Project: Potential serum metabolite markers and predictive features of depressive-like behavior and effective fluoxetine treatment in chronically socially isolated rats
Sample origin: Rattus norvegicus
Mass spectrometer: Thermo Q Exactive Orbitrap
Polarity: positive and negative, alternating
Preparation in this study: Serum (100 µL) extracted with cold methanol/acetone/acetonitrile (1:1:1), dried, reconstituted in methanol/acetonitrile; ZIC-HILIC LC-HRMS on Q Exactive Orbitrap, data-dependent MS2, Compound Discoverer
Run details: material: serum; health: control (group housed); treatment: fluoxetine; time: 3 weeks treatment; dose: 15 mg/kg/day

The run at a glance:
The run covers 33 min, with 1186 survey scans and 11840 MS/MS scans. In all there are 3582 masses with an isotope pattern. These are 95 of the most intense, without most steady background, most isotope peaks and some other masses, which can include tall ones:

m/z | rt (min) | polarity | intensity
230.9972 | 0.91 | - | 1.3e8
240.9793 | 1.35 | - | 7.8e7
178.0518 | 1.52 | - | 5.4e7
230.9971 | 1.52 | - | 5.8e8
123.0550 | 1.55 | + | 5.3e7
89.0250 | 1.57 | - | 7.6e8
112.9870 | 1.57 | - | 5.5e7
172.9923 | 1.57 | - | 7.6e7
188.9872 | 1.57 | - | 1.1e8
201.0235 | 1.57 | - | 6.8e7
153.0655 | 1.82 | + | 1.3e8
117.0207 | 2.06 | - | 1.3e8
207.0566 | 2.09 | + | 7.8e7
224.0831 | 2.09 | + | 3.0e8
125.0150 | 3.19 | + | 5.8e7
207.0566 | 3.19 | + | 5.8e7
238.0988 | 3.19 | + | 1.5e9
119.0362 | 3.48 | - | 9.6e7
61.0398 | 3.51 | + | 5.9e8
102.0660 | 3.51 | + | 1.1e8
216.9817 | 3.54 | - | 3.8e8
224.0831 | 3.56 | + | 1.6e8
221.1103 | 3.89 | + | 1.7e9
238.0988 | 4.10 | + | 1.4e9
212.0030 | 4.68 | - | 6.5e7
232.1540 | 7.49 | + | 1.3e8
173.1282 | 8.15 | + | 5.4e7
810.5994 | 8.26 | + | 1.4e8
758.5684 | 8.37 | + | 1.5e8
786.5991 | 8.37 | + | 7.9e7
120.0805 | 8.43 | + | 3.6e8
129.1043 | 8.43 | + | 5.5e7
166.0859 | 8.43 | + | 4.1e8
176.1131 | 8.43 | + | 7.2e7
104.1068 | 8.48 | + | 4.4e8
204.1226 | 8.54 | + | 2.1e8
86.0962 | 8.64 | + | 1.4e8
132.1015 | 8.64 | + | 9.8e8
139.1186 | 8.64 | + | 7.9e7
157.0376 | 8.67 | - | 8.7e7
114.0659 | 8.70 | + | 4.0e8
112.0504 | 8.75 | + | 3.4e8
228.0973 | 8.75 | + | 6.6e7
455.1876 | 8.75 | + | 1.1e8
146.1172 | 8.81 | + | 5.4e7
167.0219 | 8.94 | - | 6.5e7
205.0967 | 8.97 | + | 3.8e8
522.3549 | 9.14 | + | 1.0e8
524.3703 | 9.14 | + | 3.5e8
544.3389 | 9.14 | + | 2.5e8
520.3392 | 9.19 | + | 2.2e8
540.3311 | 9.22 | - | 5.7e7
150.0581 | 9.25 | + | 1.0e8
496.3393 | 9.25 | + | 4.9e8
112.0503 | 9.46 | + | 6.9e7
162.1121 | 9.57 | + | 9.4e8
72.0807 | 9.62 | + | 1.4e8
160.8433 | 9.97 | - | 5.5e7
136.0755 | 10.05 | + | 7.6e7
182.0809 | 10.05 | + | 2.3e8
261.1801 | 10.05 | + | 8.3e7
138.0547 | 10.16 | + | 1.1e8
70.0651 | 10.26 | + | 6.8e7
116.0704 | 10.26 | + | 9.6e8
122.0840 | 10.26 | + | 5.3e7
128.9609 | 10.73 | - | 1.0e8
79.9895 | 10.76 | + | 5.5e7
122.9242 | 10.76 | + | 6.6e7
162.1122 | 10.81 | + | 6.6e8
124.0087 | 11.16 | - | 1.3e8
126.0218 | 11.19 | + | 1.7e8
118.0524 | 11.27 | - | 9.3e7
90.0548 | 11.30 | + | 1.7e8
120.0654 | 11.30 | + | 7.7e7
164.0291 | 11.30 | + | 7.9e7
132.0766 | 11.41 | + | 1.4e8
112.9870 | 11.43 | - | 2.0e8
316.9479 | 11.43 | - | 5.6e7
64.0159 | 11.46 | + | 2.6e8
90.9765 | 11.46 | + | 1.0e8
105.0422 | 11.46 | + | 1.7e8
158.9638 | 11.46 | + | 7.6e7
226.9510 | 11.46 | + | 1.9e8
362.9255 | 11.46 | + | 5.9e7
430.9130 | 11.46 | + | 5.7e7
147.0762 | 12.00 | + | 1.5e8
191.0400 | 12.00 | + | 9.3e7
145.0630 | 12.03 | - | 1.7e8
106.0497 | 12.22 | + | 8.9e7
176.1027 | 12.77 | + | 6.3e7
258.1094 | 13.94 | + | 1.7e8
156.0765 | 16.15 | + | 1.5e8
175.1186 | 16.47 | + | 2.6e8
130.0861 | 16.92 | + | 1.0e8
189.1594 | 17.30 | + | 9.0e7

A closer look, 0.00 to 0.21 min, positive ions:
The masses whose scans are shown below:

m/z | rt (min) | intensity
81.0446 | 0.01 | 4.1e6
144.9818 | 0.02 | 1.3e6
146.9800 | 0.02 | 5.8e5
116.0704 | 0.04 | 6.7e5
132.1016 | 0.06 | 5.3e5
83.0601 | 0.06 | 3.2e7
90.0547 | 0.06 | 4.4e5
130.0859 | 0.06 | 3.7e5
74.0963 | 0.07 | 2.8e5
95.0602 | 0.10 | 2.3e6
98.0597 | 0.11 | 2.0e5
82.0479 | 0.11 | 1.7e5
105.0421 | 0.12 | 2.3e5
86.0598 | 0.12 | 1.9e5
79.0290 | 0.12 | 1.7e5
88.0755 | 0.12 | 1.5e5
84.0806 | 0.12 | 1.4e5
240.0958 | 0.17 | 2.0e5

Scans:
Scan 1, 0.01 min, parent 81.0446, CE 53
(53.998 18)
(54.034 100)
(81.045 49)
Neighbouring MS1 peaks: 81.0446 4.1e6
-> C4H5N2+; most likely C4H4N2 as [M+H]+. No structure assigned. (p = 0.88).
Possible structures for C4H4N2 [M+H]+ (probability):
- Pyrimidine, c1cncnc1, p=0.29
- Pyridazine, c1ccnnc1, p=0.07
- Pyrazine, c1cnccn1, p=0.07
- none of these, p=0.57
Assigned peaks:
- 54.034 C3H4N+ (HCN lost)
- 81.045 precursor

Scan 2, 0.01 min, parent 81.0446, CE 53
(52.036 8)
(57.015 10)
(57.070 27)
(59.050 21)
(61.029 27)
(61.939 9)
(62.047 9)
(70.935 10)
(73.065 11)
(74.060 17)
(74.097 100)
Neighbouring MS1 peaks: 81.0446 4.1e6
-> The ion is C4H5N2+. This scan alone may not settle the call. Much of the strong signal is not assigned to this ion.

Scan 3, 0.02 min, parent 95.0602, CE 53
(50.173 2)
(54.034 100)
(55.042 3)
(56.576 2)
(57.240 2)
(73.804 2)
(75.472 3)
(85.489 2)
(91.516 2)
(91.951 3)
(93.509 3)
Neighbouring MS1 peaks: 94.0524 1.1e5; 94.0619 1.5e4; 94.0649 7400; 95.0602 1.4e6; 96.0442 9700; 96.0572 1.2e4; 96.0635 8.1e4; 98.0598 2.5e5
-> The ion is C5H7N2+. (p = 1.00).
Assigned peaks:
- 54.034 C3H4N+ (C2H3N lost)

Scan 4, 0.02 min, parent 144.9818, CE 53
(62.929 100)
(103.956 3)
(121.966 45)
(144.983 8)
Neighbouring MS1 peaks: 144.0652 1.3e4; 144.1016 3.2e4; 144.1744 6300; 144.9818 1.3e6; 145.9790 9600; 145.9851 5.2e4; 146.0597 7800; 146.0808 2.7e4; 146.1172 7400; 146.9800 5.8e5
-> Reads as inorganic or metal-containing ion. (p = 0.80)

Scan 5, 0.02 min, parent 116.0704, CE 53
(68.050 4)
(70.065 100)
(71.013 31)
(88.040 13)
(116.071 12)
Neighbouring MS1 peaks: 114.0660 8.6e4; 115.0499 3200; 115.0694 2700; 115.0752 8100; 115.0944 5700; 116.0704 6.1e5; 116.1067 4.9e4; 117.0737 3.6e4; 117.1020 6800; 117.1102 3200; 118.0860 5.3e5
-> C5H10NO2+; most likely C5H9NO2 as [M+H]+. No structure assigned. (p = 0.88).
Possible structures for C5H9NO2 [M+H]+ (probability):
- Proline, O=C(O)C1CCCN1, p=0.41
- none of these, p=0.59
Assigned peaks:
- 68.050 C4H6N+ (CH4O2 lost)
- 70.065 C4H8N+ (CH2O2 lost)
- 71.013 C3H3O2+ (C2H7N lost)
- 88.040 C3H6NO2+ (C2H4 lost)
- 116.071 precursor

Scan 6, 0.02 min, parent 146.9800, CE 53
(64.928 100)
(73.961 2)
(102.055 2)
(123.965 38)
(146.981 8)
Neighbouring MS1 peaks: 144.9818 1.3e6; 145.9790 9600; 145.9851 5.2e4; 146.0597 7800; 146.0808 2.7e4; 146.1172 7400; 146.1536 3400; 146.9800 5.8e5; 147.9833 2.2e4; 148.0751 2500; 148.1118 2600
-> Reads as inorganic or metal-containing ion. (p = 0.65)

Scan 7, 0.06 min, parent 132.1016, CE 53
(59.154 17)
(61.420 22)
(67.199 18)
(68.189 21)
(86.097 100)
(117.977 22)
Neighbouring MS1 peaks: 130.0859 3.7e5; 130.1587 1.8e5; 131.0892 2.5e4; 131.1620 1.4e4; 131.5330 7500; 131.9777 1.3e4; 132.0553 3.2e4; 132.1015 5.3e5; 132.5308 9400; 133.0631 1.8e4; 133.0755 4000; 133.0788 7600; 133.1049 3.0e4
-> The ion is C6H14NO2+. This scan alone may not settle the call. (p = 0.98).
Possible structures for C6H13NO2 [M+H]+ (probability):
- Leucine, CC(C)CC(N)C(=O)O, p=0.13
- Isoleucine, CCC(C)C(N)C(=O)O, p=0.09
- Norleucine, CCCCC(N)C(=O)O, p=0.03
- none of these, p=0.75
Assigned peaks:
- 86.097 C5H12N+ (CH2O2 lost)

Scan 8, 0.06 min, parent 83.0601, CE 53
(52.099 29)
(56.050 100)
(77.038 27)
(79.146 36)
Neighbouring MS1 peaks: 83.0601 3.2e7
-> The ion is C4H7N2+. This scan alone may not settle the call. (p = 0.98).
Possible structures for C4H6N2 [M+H]+ (probability):
- Fomepizole, Cc1cn[nH]c1, p=0.19
- 1-Methylimidazole, Cn1ccnc1, p=0.04
- none of these, p=0.77
Assigned peaks:
- 56.050 C3H6N+ (HCN lost)

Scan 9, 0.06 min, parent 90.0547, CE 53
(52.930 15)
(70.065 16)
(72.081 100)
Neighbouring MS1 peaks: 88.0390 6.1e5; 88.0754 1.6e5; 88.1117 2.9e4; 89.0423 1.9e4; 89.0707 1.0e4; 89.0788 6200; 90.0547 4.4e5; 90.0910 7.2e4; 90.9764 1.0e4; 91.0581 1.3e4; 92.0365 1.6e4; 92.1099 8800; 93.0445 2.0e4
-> The ion is C3H8NO2+. Much of the strong signal is not assigned to this ion.

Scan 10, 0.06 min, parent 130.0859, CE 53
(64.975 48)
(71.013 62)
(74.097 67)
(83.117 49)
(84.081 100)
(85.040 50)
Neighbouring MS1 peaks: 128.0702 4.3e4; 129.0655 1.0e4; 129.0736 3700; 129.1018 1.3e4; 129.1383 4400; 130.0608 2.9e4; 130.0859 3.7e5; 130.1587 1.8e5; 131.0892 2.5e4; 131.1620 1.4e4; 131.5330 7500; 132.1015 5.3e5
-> C6H12NO2+; most likely C6H11NO2 as [M+H]+. No structure assigned. (p = 0.76).
Possible structures for C6H11NO2 [M+H]+ (probability):
- cycloleucine, NC1(C(=O)O)CCCC1, p=0.13
- none of these, p=0.87
Assigned peaks:
- 71.013 C3H3O2+ (C3H9N lost)
- 74.097 C4H12N+ (C2O2 lost)
- 84.081 C5H10N+ (CH2O2 lost)

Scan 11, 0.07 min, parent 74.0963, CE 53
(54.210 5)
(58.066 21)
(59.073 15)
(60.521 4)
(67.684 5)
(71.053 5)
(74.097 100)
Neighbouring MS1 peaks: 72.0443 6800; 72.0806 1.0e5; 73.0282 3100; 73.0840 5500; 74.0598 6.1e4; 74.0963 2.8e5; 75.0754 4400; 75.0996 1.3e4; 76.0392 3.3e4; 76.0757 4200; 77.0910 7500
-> The ion is C4H12N+. (p = 0.99).
Assigned peaks:
- 58.066 C3H8N+ (CH4 lost)
- 74.097 precursor

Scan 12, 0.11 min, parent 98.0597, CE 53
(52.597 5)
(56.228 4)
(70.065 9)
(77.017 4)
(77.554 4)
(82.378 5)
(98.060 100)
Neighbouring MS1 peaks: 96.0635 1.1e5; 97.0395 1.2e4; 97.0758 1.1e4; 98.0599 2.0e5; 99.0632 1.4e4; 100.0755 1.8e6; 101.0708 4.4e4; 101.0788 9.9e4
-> The ion is C5H8NO+. This scan alone may not settle the call.

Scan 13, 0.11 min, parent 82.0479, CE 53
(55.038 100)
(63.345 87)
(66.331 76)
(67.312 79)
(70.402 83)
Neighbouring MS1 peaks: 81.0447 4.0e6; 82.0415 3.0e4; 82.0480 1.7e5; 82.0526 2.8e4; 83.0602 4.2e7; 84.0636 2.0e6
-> The ion is C4H5N2+. What was isolated is the M+1 isotope of that ion.

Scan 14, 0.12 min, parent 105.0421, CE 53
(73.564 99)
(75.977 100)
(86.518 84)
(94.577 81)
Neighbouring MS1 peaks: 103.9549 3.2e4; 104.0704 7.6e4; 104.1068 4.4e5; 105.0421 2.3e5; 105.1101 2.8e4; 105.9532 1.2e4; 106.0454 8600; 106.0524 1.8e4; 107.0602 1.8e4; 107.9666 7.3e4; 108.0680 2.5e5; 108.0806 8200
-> The ion is C4H6N2Na+. Another ion of the same compound would help confirm this. Much of the strong signal is not assigned to this ion.

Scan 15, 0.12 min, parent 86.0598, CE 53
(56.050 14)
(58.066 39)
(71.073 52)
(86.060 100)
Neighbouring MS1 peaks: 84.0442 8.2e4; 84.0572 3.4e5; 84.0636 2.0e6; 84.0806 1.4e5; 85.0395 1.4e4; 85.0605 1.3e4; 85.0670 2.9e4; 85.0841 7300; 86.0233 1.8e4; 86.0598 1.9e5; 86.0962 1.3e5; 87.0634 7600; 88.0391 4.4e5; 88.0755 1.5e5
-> C4H8NO+; most likely C4H7NO as [M+H]+. No structure assigned. (p = 0.88).
Possible structures for C4H7NO [M+H]+ (probability):
- 2-Pyrrolidinone, OC1=NCCC1, p=0.13
- 1-(aziridin-1-yl)ethanone, CC(=O)N1CC1, p=0.04
- none of these, p=0.83
Assigned peaks:
- 56.050 C3H6N+ (CH2O lost)
- 58.066 C3H8N+ (CO lost)
- 86.060 precursor

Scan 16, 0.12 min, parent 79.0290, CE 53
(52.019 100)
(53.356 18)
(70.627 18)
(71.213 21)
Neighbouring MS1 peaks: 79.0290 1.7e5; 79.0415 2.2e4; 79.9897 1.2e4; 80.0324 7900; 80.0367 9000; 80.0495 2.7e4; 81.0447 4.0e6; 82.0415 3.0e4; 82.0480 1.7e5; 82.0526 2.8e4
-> C4H3N2+; most likely C4H2N2 as [M+H]+. No structure assigned. This scan alone may not settle the call. (p = 0.79).
Assigned peaks:
- 52.019 C3H2N+ (HCN lost)

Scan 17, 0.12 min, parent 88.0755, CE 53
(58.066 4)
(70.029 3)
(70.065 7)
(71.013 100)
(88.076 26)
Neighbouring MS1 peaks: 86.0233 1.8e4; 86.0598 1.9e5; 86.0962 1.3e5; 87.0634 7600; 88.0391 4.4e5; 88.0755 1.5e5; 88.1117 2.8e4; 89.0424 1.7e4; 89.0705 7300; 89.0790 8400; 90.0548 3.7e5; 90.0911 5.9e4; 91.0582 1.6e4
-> The ion is C4H10NO+. Much of the strong signal is not assigned to this ion. The spectrum may be mixed.

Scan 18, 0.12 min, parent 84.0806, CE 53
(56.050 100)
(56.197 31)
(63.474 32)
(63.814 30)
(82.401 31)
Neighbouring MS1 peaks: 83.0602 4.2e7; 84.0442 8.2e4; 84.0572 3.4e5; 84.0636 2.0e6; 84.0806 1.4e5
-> The ion is C5H10N+. This scan alone may not settle the call. The spectrum may be mixed.

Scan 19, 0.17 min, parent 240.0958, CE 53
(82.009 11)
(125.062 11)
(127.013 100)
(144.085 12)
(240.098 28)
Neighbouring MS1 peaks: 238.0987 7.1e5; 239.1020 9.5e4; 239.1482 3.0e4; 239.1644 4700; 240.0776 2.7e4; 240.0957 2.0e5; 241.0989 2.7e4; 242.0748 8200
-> The ion is C13H17ClNO+. What was isolated is the M+2 isotope of that ion.

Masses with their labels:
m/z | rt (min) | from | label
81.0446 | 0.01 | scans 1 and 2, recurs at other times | probably C4H4N2 [M+H]+ (perhaps background, or a peak's tail)
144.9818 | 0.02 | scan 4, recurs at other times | probably an inorganic or metal-containing ion (perhaps background, or a peak's tail)
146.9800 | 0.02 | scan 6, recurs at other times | probably an inorganic or metal-containing ion (perhaps background, or a peak's tail)
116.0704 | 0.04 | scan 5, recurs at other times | probably C5H9NO2 [M+H]+ (perhaps background, or a peak's tail)
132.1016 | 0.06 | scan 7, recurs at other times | probably C6H14NO2+ (perhaps background, or a peak's tail)
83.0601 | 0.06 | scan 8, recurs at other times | probably C4H7N2+ (perhaps background, or a peak's tail)
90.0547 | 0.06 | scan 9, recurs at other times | probably C3H8NO2+ (the spectrum may be mixed) (perhaps background, or a peak's tail)
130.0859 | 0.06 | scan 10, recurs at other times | probably C6H11NO2 [M+H]+ (perhaps background, or a peak's tail)
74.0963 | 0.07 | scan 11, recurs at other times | C4H12N+ (perhaps background, or a peak's tail)
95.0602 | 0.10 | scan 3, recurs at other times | C5H7N2+ (perhaps background, or a peak's tail)
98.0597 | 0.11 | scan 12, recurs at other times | probably C5H8NO+ (perhaps background, or a peak's tail)
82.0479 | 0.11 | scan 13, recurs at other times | perhaps an isotope peak of C4H5N2+ (perhaps background, or a peak's tail)
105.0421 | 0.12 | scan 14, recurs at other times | probably C4H6N2Na+ (the spectrum may be mixed) (perhaps background, or a peak's tail)
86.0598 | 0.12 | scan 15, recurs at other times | probably C4H7NO [M+H]+ (perhaps background, or a peak's tail)
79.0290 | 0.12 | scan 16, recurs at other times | probably C4H2N2 [M+H]+ (perhaps background, or a peak's tail)
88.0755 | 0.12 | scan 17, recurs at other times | probably C4H10NO+ (the spectrum may be mixed) (perhaps background, or a peak's tail)
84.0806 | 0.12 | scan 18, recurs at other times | probably C5H10N+ (the spectrum may be mixed) (perhaps background, or a peak's tail)
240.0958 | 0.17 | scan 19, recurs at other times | perhaps an isotope peak of C13H17ClNO+ (perhaps background, or a peak's tail)